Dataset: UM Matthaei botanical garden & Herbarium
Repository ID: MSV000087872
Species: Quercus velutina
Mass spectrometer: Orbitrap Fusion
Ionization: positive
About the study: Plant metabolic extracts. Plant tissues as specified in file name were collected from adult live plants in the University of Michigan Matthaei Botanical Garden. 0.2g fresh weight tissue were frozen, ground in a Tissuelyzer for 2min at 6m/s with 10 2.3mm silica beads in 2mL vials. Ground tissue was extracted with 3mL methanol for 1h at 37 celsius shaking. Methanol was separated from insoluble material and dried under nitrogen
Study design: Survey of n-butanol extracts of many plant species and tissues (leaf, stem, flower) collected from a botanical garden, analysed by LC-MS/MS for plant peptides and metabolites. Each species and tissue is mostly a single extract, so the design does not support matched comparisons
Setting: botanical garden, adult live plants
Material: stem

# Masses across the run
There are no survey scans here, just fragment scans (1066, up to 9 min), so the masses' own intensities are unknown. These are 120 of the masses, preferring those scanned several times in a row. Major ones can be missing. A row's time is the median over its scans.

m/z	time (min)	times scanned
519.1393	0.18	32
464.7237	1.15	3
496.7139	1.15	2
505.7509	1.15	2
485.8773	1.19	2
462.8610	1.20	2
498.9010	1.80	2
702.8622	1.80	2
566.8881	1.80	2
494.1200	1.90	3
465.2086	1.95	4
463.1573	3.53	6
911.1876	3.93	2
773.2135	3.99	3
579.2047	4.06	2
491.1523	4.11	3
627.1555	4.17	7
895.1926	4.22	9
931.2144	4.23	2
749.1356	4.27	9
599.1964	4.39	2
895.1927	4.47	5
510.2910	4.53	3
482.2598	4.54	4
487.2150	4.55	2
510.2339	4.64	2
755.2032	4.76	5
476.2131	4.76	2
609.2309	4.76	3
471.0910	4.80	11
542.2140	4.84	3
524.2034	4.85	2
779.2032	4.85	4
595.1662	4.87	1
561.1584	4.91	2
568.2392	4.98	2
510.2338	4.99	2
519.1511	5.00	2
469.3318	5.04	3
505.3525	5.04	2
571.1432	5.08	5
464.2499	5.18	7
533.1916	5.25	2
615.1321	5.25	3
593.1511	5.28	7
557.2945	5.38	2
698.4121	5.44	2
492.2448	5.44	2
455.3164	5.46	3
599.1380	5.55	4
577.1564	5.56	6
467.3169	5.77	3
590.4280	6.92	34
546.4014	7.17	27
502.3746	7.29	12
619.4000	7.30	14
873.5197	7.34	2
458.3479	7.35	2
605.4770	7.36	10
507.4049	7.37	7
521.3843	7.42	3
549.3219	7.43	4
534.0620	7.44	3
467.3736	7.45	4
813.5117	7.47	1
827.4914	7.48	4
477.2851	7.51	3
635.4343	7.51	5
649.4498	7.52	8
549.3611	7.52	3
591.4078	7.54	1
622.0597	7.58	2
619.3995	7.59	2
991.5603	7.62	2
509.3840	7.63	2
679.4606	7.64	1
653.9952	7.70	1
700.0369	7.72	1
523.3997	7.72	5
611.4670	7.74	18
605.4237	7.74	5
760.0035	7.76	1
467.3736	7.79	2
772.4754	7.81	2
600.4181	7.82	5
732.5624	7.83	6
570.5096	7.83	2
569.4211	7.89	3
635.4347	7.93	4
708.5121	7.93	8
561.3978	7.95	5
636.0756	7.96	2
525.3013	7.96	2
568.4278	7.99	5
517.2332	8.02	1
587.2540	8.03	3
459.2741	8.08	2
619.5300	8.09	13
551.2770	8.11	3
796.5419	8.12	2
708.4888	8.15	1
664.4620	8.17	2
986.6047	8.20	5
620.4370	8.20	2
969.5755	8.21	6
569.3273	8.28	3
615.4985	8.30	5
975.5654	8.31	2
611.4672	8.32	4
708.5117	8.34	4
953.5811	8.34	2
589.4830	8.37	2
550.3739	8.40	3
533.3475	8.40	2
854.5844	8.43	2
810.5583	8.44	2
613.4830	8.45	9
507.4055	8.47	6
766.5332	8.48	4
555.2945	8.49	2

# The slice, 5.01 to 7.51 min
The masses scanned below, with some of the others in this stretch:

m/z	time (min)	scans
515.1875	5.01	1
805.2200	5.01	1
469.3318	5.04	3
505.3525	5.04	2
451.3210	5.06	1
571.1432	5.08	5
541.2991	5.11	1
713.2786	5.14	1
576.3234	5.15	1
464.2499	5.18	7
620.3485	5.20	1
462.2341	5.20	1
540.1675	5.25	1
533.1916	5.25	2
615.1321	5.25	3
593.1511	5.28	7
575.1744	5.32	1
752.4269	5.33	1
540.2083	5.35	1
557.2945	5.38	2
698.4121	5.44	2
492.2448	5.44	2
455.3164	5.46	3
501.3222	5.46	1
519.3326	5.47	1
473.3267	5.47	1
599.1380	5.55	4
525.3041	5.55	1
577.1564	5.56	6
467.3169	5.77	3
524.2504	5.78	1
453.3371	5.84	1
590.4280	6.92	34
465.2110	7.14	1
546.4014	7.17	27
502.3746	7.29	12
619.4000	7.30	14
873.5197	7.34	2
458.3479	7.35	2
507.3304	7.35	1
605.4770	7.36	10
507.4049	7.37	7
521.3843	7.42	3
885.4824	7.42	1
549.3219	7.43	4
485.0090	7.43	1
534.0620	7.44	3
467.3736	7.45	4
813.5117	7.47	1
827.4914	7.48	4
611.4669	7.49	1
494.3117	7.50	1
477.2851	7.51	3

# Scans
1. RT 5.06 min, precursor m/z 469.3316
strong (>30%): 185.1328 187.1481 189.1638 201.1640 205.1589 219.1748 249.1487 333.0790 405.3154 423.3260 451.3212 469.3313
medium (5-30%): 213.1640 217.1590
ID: Composition C30H45O4+; not identified further.
Peak assignments:
m/z 185.1328 C14H17+
m/z 187.1481 C14H19+
m/z 189.1638 C14H21+
m/z 201.1640 C15H21+
m/z 205.1589 C14H21O+
m/z 213.1640 C16H21+
m/z 217.1590 C15H21O+
m/z 219.1748 C15H23O+
m/z 249.1487 C15H21O3+
m/z 405.3154 C29H41O+
m/z 423.3260 C29H43O2+
m/z 451.3212 C30H43O3+
m/z 469.3313 precursor

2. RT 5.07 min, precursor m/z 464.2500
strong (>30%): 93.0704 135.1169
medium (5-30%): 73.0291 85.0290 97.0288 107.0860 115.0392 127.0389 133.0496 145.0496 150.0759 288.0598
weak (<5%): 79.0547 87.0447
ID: Ion C21H38NO10+, likely [M+NH4]+ of C21H34O10; structure open.
Peak assignments:
m/z 73.0291 C3H5O2+
m/z 79.0547 C6H7+
m/z 85.0290 C4H5O2+
m/z 87.0447 C4H7O2+
m/z 93.0704 C7H9+
m/z 97.0288 C5H5O2+
m/z 107.0860 C8H11+
m/z 115.0392 C5H7O3+
m/z 127.0389 C6H7O3+
m/z 133.0496 C5H9O4+
m/z 135.1169 C10H15+
m/z 145.0496 C6H9O4+
m/z 150.0759 C5H12NO4+
Ranked candidates for C21H34O10 [M+NH4]+:
CC1(C)C2CC=C(COC3OC(COC4OCC(O)(CO)C4O)C(O)C(O)C3O)C1C2, p=0.07
CC1(C)C2CC=C(COC3OC(COC4OC(CO)C(O)C4O)C(O)C(O)C3O)C1C2, p=0.06
CC1(C)C2C=C(COC3OC(COC4OCC(O)(CO)C4O)C(O)C(O)C3O)CC1C2, p=0.06
CC1(C)C2CC=C(COC3OC(COC4OCC(O)C(O)C4O)C(O)C(O)C3O)C1C2, p=0.05
something else, p=0.76

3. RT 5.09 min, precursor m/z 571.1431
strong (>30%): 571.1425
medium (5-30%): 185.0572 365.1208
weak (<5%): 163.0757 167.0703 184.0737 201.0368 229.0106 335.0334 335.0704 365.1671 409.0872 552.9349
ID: Ion C26H28NaO13+, likely [M+Na]+ of C26H28O13; structure open.
Peak assignments:
m/z 163.0757 C10H11O2+
m/z 167.0703 C9H11O3+
m/z 185.0572 C10H10NaO2+
m/z 201.0368 C6H10NaO6+
m/z 229.0106 C10H6NaO5+
m/z 365.1208 C16H22NaO8+
m/z 571.1425 precursor

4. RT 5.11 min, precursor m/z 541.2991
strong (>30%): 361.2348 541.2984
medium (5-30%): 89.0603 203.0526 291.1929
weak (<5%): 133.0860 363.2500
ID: Ion C26H46NaO10+, likely [M+Na]+ of C26H46O10; structure open. A better scan would help confirm this.
Peak assignments:
m/z 89.0603 C4H9O2+
m/z 133.0860 C6H13O3+
m/z 203.0526 C6H12NaO6+
m/z 291.1929 C16H28NaO3+
m/z 361.2348 C20H34NaO4+
m/z 363.2500 C20H36NaO4+
m/z 541.2984 precursor

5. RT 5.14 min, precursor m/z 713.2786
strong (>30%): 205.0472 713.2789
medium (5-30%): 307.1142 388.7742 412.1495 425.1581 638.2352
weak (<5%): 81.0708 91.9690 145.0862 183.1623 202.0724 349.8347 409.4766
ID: Ion C35H46NaO14+, likely [M+Na]+ of C35H46O14; structure open.
Peak assignments:
m/z 81.0708 C6H9+
m/z 145.0862 C7H13O3+
m/z 205.0472 C9H10NaO4+
m/z 307.1142 C14H20NaO6+
m/z 412.1495 C21H25NaO7+•
m/z 713.2789 precursor

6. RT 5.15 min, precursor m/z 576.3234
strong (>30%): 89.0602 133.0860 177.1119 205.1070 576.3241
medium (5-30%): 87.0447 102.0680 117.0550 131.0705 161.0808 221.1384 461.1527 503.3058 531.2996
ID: Low-mass fragments fit 133.0860 C6H13O3+, 131.0705 C6H11O3+, 117.0550 C5H9O3+, 89.0602 C4H9O2+, 87.0447 C4H7O2+. Commonly read as 133.0860 (polyethylene glycol unit), 89.0602 (polyethylene glycol unit), though other structures fit. Candidate ion formulas, none certain: C24H50NO14+ 0.33.

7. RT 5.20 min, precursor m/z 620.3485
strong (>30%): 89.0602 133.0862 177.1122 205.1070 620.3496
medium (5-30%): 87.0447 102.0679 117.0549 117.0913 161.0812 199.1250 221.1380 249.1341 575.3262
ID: Mass differences fit CH3NO to 575.3262. Low-mass fragments fit 133.0862 C6H13O3+, 117.0913 C6H13O2+, 117.0549 C5H9O3+, 89.0602 C4H9O2+, 87.0447 C4H7O2+. Commonly read as 133.0862 (polyethylene glycol unit), 89.0602 (polyethylene glycol unit), though other structures fit.

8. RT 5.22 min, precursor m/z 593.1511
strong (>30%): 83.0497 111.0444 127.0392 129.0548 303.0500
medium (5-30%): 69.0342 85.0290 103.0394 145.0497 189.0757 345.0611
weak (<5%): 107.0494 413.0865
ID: Likely CC1OC(Oc2c(-c3ccc(O)c(O)c3)oc3cc(O)cc(O)c3c2=O)C(O)C(O)C1OC(=O)CC(C)(O)CC(=O)O or a close isomer (C27H28O15, [M+H]+).
Peak assignments:
m/z 69.0342 C4H5O+
m/z 83.0497 C5H7O+
m/z 85.0290 C4H5O2+
m/z 103.0394 C4H7O3+
m/z 107.0494 C7H7O+
m/z 111.0444 C6H7O2+
m/z 127.0392 C6H7O3+
m/z 129.0548 C6H9O3+
m/z 145.0497 C6H9O4+
m/z 189.0757 C8H13O5+
m/z 303.0500 C15H11O7+
m/z 345.0611 C17H13O8+
m/z 413.0865 C21H17O9+
Ranked candidates for C27H28O15 [M+H]+:
CC1OC(Oc2c(-c3ccc(O)c(O)c3)oc3cc(O)cc(O)c3c2=O)C(O)C(O)C1OC(=O)CC(C)(O)CC(=O)O, p=0.18
something else, p=0.82

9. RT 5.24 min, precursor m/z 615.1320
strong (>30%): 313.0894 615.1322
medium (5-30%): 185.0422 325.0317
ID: Elutes with scan 8, and the two masses fit one molecule, C27H28O15, as [M+H]+ there and [M+Na]+ here. [M+Na]+ of C27H28O15; a weak lead is CC1OC(Oc2c(-c3ccc(O)c(O)c3)oc3cc(O)cc(O)c3c2=O)C(O)C(O)C1OC(=O)CC(C)(O)CC(=O)O or something close to it.
Peak assignments:
m/z 185.0422 C6H10NaO5+
m/z 313.0894 C12H18NaO8+
m/z 325.0317 C15H10NaO7+
m/z 615.1322 precursor

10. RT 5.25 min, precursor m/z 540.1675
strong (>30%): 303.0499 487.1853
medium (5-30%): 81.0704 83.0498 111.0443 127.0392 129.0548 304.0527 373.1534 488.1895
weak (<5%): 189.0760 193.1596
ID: Low-mass fragments fit 129.0548 C6H9O3+, 127.0392 C6H7O3+, 111.0443 C6H7O2+, 83.0498 C5H7O+, 81.0704 C6H9+.

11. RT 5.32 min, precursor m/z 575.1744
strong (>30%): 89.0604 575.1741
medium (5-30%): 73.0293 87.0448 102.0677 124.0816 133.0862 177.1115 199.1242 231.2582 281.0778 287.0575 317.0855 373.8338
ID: Ion formula probably C26H32NaO13+.
Peak assignments:
m/z 73.0293 C3H5O2+
m/z 87.0448 C4H7O2+
m/z 89.0604 C4H9O2+
m/z 133.0862 C6H13O3+
m/z 177.1115 C8H17O4+
m/z 281.0778 C15H14NaO4+
m/z 575.1741 precursor

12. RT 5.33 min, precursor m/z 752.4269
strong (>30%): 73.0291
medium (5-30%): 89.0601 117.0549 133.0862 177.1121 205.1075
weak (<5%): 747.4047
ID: Low-mass fragments fit 133.0862 C6H13O3+, 117.0549 C5H9O3+, 89.0601 C4H9O2+, 73.0291 C3H5O2+. Commonly read as 89.0601 (polyethylene glycol unit), though other structures fit. Candidate ion formulas, none certain: C32H66NO18+ 0.38.

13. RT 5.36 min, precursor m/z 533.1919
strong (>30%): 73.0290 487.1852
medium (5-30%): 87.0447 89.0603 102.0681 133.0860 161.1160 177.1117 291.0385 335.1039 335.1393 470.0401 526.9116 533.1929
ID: Mass differences fit CH2O2 to 487.1852. Candidate ion formulas, none certain: C29H29N2O8+ 0.73. Top candidate: [M+H]+ of C29H28N2O8. Under C29H29N2O8+: peaks explained: 487.1852 C28H27N2O6+, 335.1393 C20H19N2O3+, 335.1039 C19H15N2O4+, 87.0447 C4H7O2+, 73.0290 C3H5O2+.

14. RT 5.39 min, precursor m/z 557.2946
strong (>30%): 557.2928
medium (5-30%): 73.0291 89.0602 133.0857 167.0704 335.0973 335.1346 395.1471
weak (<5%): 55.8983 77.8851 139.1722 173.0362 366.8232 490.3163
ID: Low-mass fragments fit 89.0602 C4H9O2+, 73.0291 C3H5O2+. Commonly read as 89.0602 (polyethylene glycol unit), though other structures fit.

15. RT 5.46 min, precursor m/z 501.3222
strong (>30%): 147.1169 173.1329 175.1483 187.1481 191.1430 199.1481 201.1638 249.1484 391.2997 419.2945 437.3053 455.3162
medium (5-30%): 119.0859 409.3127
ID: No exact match. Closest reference: ilexgeninA, CC1CCC2(C(=O)O)CCC3(C)C(=CCC4C5(C)CCC(O)C(C)(C(=O)O)C5CCC43C)C2C1(C)O ([M+H]+ 503.3367), shifted by -2.0157 (-H2). 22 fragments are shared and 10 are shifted. That gives C30H44O6 ([M+H]+). The scaffold is a hypothesis.
Peak assignments:
m/z 119.0859 C9H11+
m/z 147.1169 C11H15+
m/z 173.1329 C13H17+
m/z 175.1483 C13H19+
m/z 187.1481 C14H19+
m/z 191.1430 C13H19O+
m/z 199.1481 C15H19+
m/z 201.1638 C15H21+
m/z 391.2997 C28H39O+
m/z 419.2945 C29H39O2+
m/z 437.3053 C29H41O3+

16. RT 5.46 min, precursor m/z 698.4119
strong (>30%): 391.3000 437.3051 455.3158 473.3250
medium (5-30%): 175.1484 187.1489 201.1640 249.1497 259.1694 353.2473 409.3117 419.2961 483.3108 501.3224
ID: Ion C36H60NO12+, likely [M+NH4]+ of C36H56O12; structure open. Likely class: Prenol lipids.
Peak assignments:
m/z 175.1484 C13H19+
m/z 187.1489 C14H19+
m/z 201.1640 C15H21+
m/z 249.1497 C15H21O3+
m/z 259.1694 C17H23O2+
m/z 353.2473 C24H33O2+
m/z 409.3117 C28H41O2+
m/z 455.3158 C29H43O4+
m/z 473.3250 C29H45O5+
m/z 501.3224 C30H45O6+
Ranked candidates for C36H56O12 [M+NH4]+:
Suavissimoside R1, CC1CCC2(C(=O)OC3OC(CO)C(O)C(O)C3O)CCC3(C)C(=CCC4C5(C)CC(O)C(O)C(C)(C(=O)O)C5CCC43C)C2C1(C)O, p=0.09
CC1(C)CCC2(C(=O)OC3OC(CO)C(O)C(O)C3O)CCC3(C)C(=CCC4C5(C)CC(O)C(O)C(C)(OC=O)C5CCC43C)C2C1O, p=0.04
something else, p=0.87

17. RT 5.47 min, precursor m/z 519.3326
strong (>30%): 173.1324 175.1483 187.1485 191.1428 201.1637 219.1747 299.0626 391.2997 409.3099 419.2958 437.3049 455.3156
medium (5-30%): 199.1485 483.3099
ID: Likely CC1(C)CCC2(C(=O)O)CCC3(C)C(=CCC4C5(C)CC(O)C(O)C(C)(C(=O)O)C5CCC43C)C2C1O or a close isomer (C30H46O7, [M+H]+). Likely class: Prenol lipids.
Peak assignments:
m/z 173.1324 C13H17+
m/z 175.1483 C13H19+
m/z 187.1485 C14H19+
m/z 191.1428 C13H19O+
m/z 199.1485 C15H19+
m/z 201.1637 C15H21+
m/z 219.1747 C15H23O+
m/z 391.2997 C28H39O+
m/z 409.3099 C28H41O2+
m/z 419.2958 C29H39O2+
m/z 437.3049 C29H41O3+
m/z 455.3156 C29H43O4+
m/z 483.3099 C30H43O5+

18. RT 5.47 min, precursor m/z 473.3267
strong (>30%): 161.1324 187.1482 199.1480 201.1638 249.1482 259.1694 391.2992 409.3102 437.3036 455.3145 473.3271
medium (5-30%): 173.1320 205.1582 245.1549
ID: Composition C29H45O5+; not identified further.
Peak assignments:
m/z 161.1324 C12H17+
m/z 173.1320 C13H17+
m/z 187.1482 C14H19+
m/z 199.1480 C15H19+
m/z 201.1638 C15H21+
m/z 205.1582 C14H21O+
m/z 245.1549 C16H21O2+
m/z 249.1482 C15H21O3+
m/z 259.1694 C17H23O2+
m/z 391.2992 C28H39O+
m/z 409.3102 C28H41O2+
m/z 437.3036 C29H41O3+
m/z 455.3145 C29H43O4+
m/z 473.3271 precursor

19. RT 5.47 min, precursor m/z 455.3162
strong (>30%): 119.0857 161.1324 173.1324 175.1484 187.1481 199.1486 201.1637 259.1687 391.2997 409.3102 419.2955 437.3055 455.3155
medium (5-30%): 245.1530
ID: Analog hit: Platanic acid | CC(=O)C1CCC2(C(=O)O)CCC3(C)C(CCC4C5(C)CCC(O)C(C)(C)C5CCC43C)C12 | [M+H]+ | delta -4.0313 | -H4. (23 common, 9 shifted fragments) Likely C29H42O4, observed as [M+H]+. The link is tentative.
Peak assignments:
m/z 119.0857 C9H11+
m/z 161.1324 C12H17+
m/z 173.1324 C13H17+
m/z 175.1484 C13H19+
m/z 187.1481 C14H19+
m/z 199.1486 C15H19+
m/z 201.1637 C15H21+
m/z 391.2997 C28H39O+
m/z 409.3102 C28H41O2+
m/z 419.2955 C29H39O2+
m/z 437.3055 C29H41O3+
m/z 455.3155 precursor

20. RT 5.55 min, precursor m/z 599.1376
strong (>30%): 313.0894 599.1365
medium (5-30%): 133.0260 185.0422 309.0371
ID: Ion C27H28NaO14+, likely [M+Na]+ of C27H28O14; structure open.
Peak assignments:
m/z 133.0260 C6H6NaO2+
m/z 185.0422 C6H10NaO5+
m/z 309.0371 C15H10NaO6+
m/z 313.0894 C12H18NaO8+
m/z 599.1365 precursor

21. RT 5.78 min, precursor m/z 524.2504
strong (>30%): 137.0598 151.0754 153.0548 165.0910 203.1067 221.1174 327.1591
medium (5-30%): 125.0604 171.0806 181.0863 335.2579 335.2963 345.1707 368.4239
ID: [M+NH4]+ of C26H34O10; a weak lead is COc1cc(C2OC(c3ccc(OC4OC(CO)C(O)C(O)C4O)c(OC)c3)C(C)C2C)ccc1O or something close to it. Likely class: Lignan glycosides.
Peak assignments:
m/z 125.0604 C7H9O2+
m/z 137.0598 C8H9O2+
m/z 151.0754 C9H11O2+
m/z 153.0548 C8H9O3+
m/z 165.0910 C10H13O2+
m/z 171.0806 C12H11O+
m/z 181.0863 C10H13O3+
m/z 203.1067 C13H15O2+
m/z 221.1174 C13H17O3+
m/z 327.1591 C20H23O4+
m/z 335.2579 C21H35O3+
m/z 345.1707 C20H25O5+
Ranked candidates for C26H34O10 [M+NH4]+:
COc1cc(C2OC(c3ccc(OC4OC(CO)C(O)C(O)C4O)c(OC)c3)C(C)C2C)ccc1O, p=0.34
something else, p=0.66

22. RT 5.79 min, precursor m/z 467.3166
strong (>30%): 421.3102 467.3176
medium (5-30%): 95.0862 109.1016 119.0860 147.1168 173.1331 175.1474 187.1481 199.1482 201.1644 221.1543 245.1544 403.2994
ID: Level 3: related to the [M+H]+ ion of Dysolenticin B, CC(C)=CC1C=C(C2CCC3(C)C4=CCC5C(C)(C)C(=O)CCC5(C)C4CCC23C)C(=O)O1, with +O (+15.9949 Da). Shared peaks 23, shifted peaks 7. So [M+H]+ of C30H42O4. Treat the relationship as a lead only.
Peak assignments:
m/z 119.0860 C9H11+
m/z 147.1168 C11H15+
m/z 173.1331 C13H17+
m/z 175.1474 C13H19+
m/z 187.1481 C14H19+
m/z 199.1482 C15H19+
m/z 201.1644 C15H21+
m/z 245.1544 C16H21O2+
m/z 403.2994 C29H39O+
m/z 421.3102 C29H41O2+
m/z 467.3176 precursor

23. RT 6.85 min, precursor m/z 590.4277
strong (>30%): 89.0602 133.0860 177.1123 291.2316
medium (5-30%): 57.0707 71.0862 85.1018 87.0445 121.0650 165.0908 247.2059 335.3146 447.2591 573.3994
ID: [M+NH4]+ of C31H56O9; a weak lead is CCCCCCCCCc1ccc(OCCOCCOCCOCCOCCOCCOCCOCCO)cc1 or something close to it. Likely class: Phenol ethers.
Peak assignments:
m/z 57.0707 C4H9+
m/z 71.0862 C5H11+
m/z 85.1018 C6H13+
m/z 87.0445 C4H7O2+
m/z 121.0650 C8H9O+
m/z 165.0908 C10H13O2+
m/z 247.2059 C17H27O+
m/z 291.2316 C19H31O2+
m/z 447.2591 C22H39O9+
m/z 573.3994 C31H57O9+
Ranked candidates for C31H56O9 [M+NH4]+:
CCCCCCCCCc1ccc(OCCOCCOCCOCCOCCOCCOCCOCCO)cc1, p=0.30
CCCCCCC(C)(C)c1ccc(OCCOCCOCCOCCOCCOCCOCCOCCO)cc1, p=0.20
something else, p=0.50

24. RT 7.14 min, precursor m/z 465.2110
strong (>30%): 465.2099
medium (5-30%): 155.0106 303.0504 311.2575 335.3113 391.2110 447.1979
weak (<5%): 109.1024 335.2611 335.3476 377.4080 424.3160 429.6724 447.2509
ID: Composition C24H33O9+; not identified further. A better scan would help confirm this.

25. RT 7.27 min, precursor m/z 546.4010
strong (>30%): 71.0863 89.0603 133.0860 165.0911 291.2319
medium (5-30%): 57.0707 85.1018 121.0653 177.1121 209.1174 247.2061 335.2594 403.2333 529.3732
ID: [M+NH4]+ of C29H52O8; a weak lead is CCCCCCCCCc1ccc(OCCOCCOCCOCCOCCOCCOCCO)cc1 or something close to it. Likely class: Benzene and substituted derivatives.
Peak assignments:
m/z 57.0707 C4H9+
m/z 71.0863 C5H11+
m/z 85.1018 C6H13+
m/z 121.0653 C8H9O+
m/z 165.0911 C10H13O2+
m/z 209.1174 C12H17O3+
m/z 247.2061 C17H27O+
m/z 291.2319 C19H31O2+
m/z 403.2333 C20H35O8+
m/z 529.3732 C29H53O8+
Ranked candidates for C29H52O8 [M+NH4]+:
CCCCCCCCCc1ccc(OCCOCCOCCOCCOCCOCCOCCO)cc1, p=0.22
CCCCCCC(C)(C)c1ccc(OCCOCCOCCOCCOCCOCCOCCO)cc1, p=0.18
something else, p=0.60

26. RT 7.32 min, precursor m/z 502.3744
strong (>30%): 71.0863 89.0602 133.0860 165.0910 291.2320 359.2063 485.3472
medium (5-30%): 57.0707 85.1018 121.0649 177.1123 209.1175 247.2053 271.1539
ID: Ion C27H52NO7+, likely [M+NH4]+ of C27H48O7; structure open.
Peak assignments:
m/z 57.0707 C4H9+
m/z 71.0863 C5H11+
m/z 85.1018 C6H13+
m/z 121.0649 C8H9O+
m/z 165.0910 C10H13O2+
m/z 209.1175 C12H17O3+
m/z 247.2053 C17H27O+
m/z 271.1539 C14H23O5+
m/z 359.2063 C18H31O7+
m/z 485.3472 C27H49O7+
Ranked candidates for C27H48O7 [M+NH4]+:
CCCCCCC(C)(C)c1ccc(OCCOCCOCCOCCOCCOCCO)cc1, p=0.21
CCCCCCCCCc1ccc(OCCOCCOCCOCCOCCOCCO)cc1, p=0.14
something else, p=0.65

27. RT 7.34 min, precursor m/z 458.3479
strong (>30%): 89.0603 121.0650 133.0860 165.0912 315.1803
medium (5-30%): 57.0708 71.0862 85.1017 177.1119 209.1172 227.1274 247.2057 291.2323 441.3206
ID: Ion C25H48NO6+, likely [M+NH4]+ of C25H44O6; structure open.
Peak assignments:
m/z 57.0708 C4H9+
m/z 71.0862 C5H11+
m/z 85.1017 C6H13+
m/z 121.0650 C8H9O+
m/z 165.0912 C10H13O2+
m/z 209.1172 C12H17O3+
m/z 227.1274 C12H19O4+
m/z 247.2057 C17H27O+
m/z 315.1803 C16H27O6+
m/z 441.3206 C25H45O6+
Ranked candidates for C25H44O6 [M+NH4]+:
CCCCCCC(C)(C)c1ccc(OCCOCCOCCOCCOCCO)cc1, p=0.28
CCCCCCCCCc1ccc(OCCOCCOCCOCCOCCO)cc1, p=0.14
something else, p=0.58

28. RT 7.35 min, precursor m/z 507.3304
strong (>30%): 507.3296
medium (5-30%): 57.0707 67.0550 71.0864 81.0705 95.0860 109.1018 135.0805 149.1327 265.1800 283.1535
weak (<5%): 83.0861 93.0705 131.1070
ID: Comes out with scan 26, and the two masses fit one molecule, C27H48O7, as [M+NH4]+ there and [M+Na]+ here. That would make the ion C27H48NaO7+.
Peak assignments:
m/z 57.0707 C4H9+
m/z 67.0550 C5H7+
m/z 71.0864 C5H11+
m/z 81.0705 C6H9+
m/z 83.0861 C6H11+
m/z 93.0705 C7H9+
m/z 95.0860 C7H11+
m/z 109.1018 C8H13+
m/z 131.1070 C7H15O2+
m/z 135.0805 C9H11O+
m/z 149.1327 C11H17+
m/z 265.1800 C16H25O3+
m/z 283.1535 C15H23O5+
m/z 507.3296 precursor

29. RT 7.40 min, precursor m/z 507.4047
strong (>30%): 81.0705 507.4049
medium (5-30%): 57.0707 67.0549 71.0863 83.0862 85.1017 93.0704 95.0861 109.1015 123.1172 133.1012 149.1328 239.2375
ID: Ion formula probably C31H55O5+.
Peak assignments:
m/z 57.0707 C4H9+
m/z 67.0549 C5H7+
m/z 71.0863 C5H11+
m/z 81.0705 C6H9+
m/z 83.0862 C6H11+
m/z 85.1017 C6H13+
m/z 93.0704 C7H9+
m/z 95.0861 C7H11+
m/z 109.1015 C8H13+
m/z 123.1172 C9H15+
m/z 133.1012 C10H13+
m/z 149.1328 C11H17+
m/z 239.2375 C16H31O+
m/z 507.4049 precursor

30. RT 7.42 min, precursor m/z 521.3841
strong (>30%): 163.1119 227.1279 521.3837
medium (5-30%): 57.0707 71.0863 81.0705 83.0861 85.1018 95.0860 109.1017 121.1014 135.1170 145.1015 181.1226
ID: Ion formula probably C31H53O6+.
Peak assignments:
m/z 57.0707 C4H9+
m/z 71.0863 C5H11+
m/z 81.0705 C6H9+
m/z 83.0861 C6H11+
m/z 85.1018 C6H13+
m/z 95.0860 C7H11+
m/z 109.1017 C8H13+
m/z 121.1014 C9H13+
m/z 135.1170 C10H15+
m/z 145.1015 C11H13+
m/z 163.1119 C11H15O+
m/z 181.1226 C11H17O2+
m/z 227.1279 C12H19O4+
m/z 521.3837 precursor

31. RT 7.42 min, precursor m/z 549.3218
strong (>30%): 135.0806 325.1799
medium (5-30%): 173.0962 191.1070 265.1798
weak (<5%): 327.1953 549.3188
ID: Ion formula probably C34H45O6+.
Peak assignments:
m/z 135.0806 C9H11O+
m/z 173.0962 C12H13O+
m/z 191.1070 C12H15O2+
m/z 265.1798 C16H25O3+
m/z 325.1799 C21H25O3+
m/z 327.1953 C21H27O3+
m/z 549.3188 precursor

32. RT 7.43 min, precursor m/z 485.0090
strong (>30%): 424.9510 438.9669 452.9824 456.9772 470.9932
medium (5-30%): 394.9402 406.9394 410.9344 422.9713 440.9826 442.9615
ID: Likely inorganic or metal-containing ion.

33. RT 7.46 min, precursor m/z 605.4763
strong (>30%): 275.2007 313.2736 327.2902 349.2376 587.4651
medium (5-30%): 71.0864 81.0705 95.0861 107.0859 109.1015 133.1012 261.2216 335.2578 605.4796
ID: Composition C37H65O6+; not identified further.
Peak assignments:
m/z 71.0864 C5H11+
m/z 81.0705 C6H9+
m/z 95.0861 C7H11+
m/z 107.0859 C8H11+
m/z 109.1015 C8H13+
m/z 133.1012 C10H13+
m/z 261.2216 C18H29O+
m/z 275.2007 C18H27O2+
m/z 313.2736 C19H37O3+
m/z 327.2902 C20H39O3+
m/z 335.2578 C21H35O3+
m/z 349.2376 C21H33O4+
m/z 587.4651 C37H63O5+
m/z 605.4796 precursor

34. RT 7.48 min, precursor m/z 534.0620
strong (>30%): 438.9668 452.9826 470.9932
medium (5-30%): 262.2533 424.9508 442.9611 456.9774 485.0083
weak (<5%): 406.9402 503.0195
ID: Likely inorganic or metal-containing ion.

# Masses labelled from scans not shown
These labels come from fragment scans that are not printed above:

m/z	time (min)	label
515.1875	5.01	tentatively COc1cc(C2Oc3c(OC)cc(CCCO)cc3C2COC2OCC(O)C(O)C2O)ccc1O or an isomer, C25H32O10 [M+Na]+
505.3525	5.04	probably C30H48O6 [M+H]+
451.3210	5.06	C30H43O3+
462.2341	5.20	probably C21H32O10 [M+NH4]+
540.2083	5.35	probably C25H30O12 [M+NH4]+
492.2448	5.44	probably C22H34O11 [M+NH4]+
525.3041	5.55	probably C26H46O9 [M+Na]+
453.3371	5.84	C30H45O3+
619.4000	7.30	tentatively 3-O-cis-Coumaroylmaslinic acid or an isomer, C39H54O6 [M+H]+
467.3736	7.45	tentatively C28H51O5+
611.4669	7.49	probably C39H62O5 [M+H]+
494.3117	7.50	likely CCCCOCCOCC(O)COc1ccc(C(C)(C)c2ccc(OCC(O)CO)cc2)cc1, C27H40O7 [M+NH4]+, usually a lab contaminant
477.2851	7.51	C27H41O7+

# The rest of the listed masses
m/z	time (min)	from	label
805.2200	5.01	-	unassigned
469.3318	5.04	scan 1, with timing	probably [M+H-2H2O]+ of the molecule that gives 505.3525 (C30H48O6)
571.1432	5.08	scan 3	probably C26H28O13 [M+Na]+
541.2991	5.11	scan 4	probably C26H46O10 [M+Na]+
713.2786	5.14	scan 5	probably C35H46O14 [M+Na]+
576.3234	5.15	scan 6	unassigned
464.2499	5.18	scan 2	probably C21H34O10 [M+NH4]+
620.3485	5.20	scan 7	unassigned
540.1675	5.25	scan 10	unassigned
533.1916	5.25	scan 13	unassigned
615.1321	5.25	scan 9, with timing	probably [M+Na]+ of the molecule that gives 593.1511 (C27H28O15)
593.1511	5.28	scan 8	likely CC1OC(Oc2c(-c3ccc(O)c(O)c3)oc3cc(O)cc(O)c3c2=O)C(O)C(O)C1OC(=O)CC(C)(O)CC(=O)O or an isomer, C27H28O15 [M+H]+
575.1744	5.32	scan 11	tentatively C26H32NaO13+
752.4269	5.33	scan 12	unassigned
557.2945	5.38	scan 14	unassigned
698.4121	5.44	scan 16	probably C36H56O12 [M+NH4]+
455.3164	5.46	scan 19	probably C29H42O4 [M+H]+
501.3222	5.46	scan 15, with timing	probably [M+H-H2O]+ of the molecule that gives 519.3326 (C30H46O7)
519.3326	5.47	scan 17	likely CC1(C)CCC2(C(=O)O)CCC3(C)C(=CCC4C5(C)CC(O)C(O)C(C)(C(=O)O)C5CCC43C)C2C1O or an isomer, C30H46O7 [M+H]+
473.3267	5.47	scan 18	C29H45O5+
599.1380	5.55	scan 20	probably C27H28O14 [M+Na]+
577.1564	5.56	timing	probably [M+H]+ of the molecule that gives 599.1380 (C27H28O14)
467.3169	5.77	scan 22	probably C30H42O4 [M+H]+
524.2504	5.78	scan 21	tentatively COc1cc(C2OC(c3ccc(OC4OC(CO)C(O)C(O)C4O)c(OC)c3)C(C)C2C)ccc1O or an isomer, C26H34O10 [M+NH4]+
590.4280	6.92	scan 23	tentatively CCCCCCCCCc1ccc(OCCOCCOCCOCCOCCOCCOCCOCCO)cc1 or an isomer, C31H56O9 [M+NH4]+, usually a lab contaminant
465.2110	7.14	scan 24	probably C24H33O9+
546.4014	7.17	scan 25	tentatively CCCCCCCCCc1ccc(OCCOCCOCCOCCOCCOCCOCCO)cc1 or an isomer, C29H52O8 [M+NH4]+, usually a lab contaminant
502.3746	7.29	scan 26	probably C27H48O7 [M+NH4]+
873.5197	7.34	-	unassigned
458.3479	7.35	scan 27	probably C25H44O6 [M+NH4]+
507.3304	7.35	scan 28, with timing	probably [M+Na]+ of the molecule that gives 502.3746 (C27H48O7)
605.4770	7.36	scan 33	C37H65O6+
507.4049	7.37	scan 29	tentatively C31H55O5+
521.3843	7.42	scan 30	tentatively C31H53O6+
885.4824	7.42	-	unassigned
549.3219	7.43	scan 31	tentatively C34H45O6+
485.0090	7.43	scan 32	probably an inorganic or metal-containing ion
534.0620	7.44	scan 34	probably an inorganic or metal-containing ion
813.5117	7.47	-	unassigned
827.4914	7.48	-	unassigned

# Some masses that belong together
- At 5.04 min, 2 masses probably come from one molecule, C30H48O6: 505.3525 [M+H]+ and 469.3318 [M+H-2H2O]+.
- At 5.28 min, 2 masses probably come from one molecule, likely CC1OC(Oc2c(-c3ccc(O)c(O)c3)oc3cc(O)cc(O)c3c2=O)C(O)C(O)C1OC(=O)CC(C)(O)CC(=O)O or an isomer (C27H28O15): 593.1511 [M+H]+ and 615.1321 [M+Na]+.
- At 5.47 min, 2 masses probably come from one molecule, likely CC1(C)CCC2(C(=O)O)CCC3(C)C(=CCC4C5(C)CC(O)C(O)C(C)(C(=O)O)C5CCC43C)C2C1O or an isomer (C30H46O7): 519.3326 [M+H]+ and 501.3222 [M+H-H2O]+.
- At 5.55 min, 2 masses probably come from one molecule, C27H28O14: 599.1380 [M+Na]+ and 577.1564 [M+H]+.
- At 7.29 min, 2 masses probably come from one molecule, C27H48O7: 502.3746 [M+NH4]+ and 507.3304 [M+Na]+.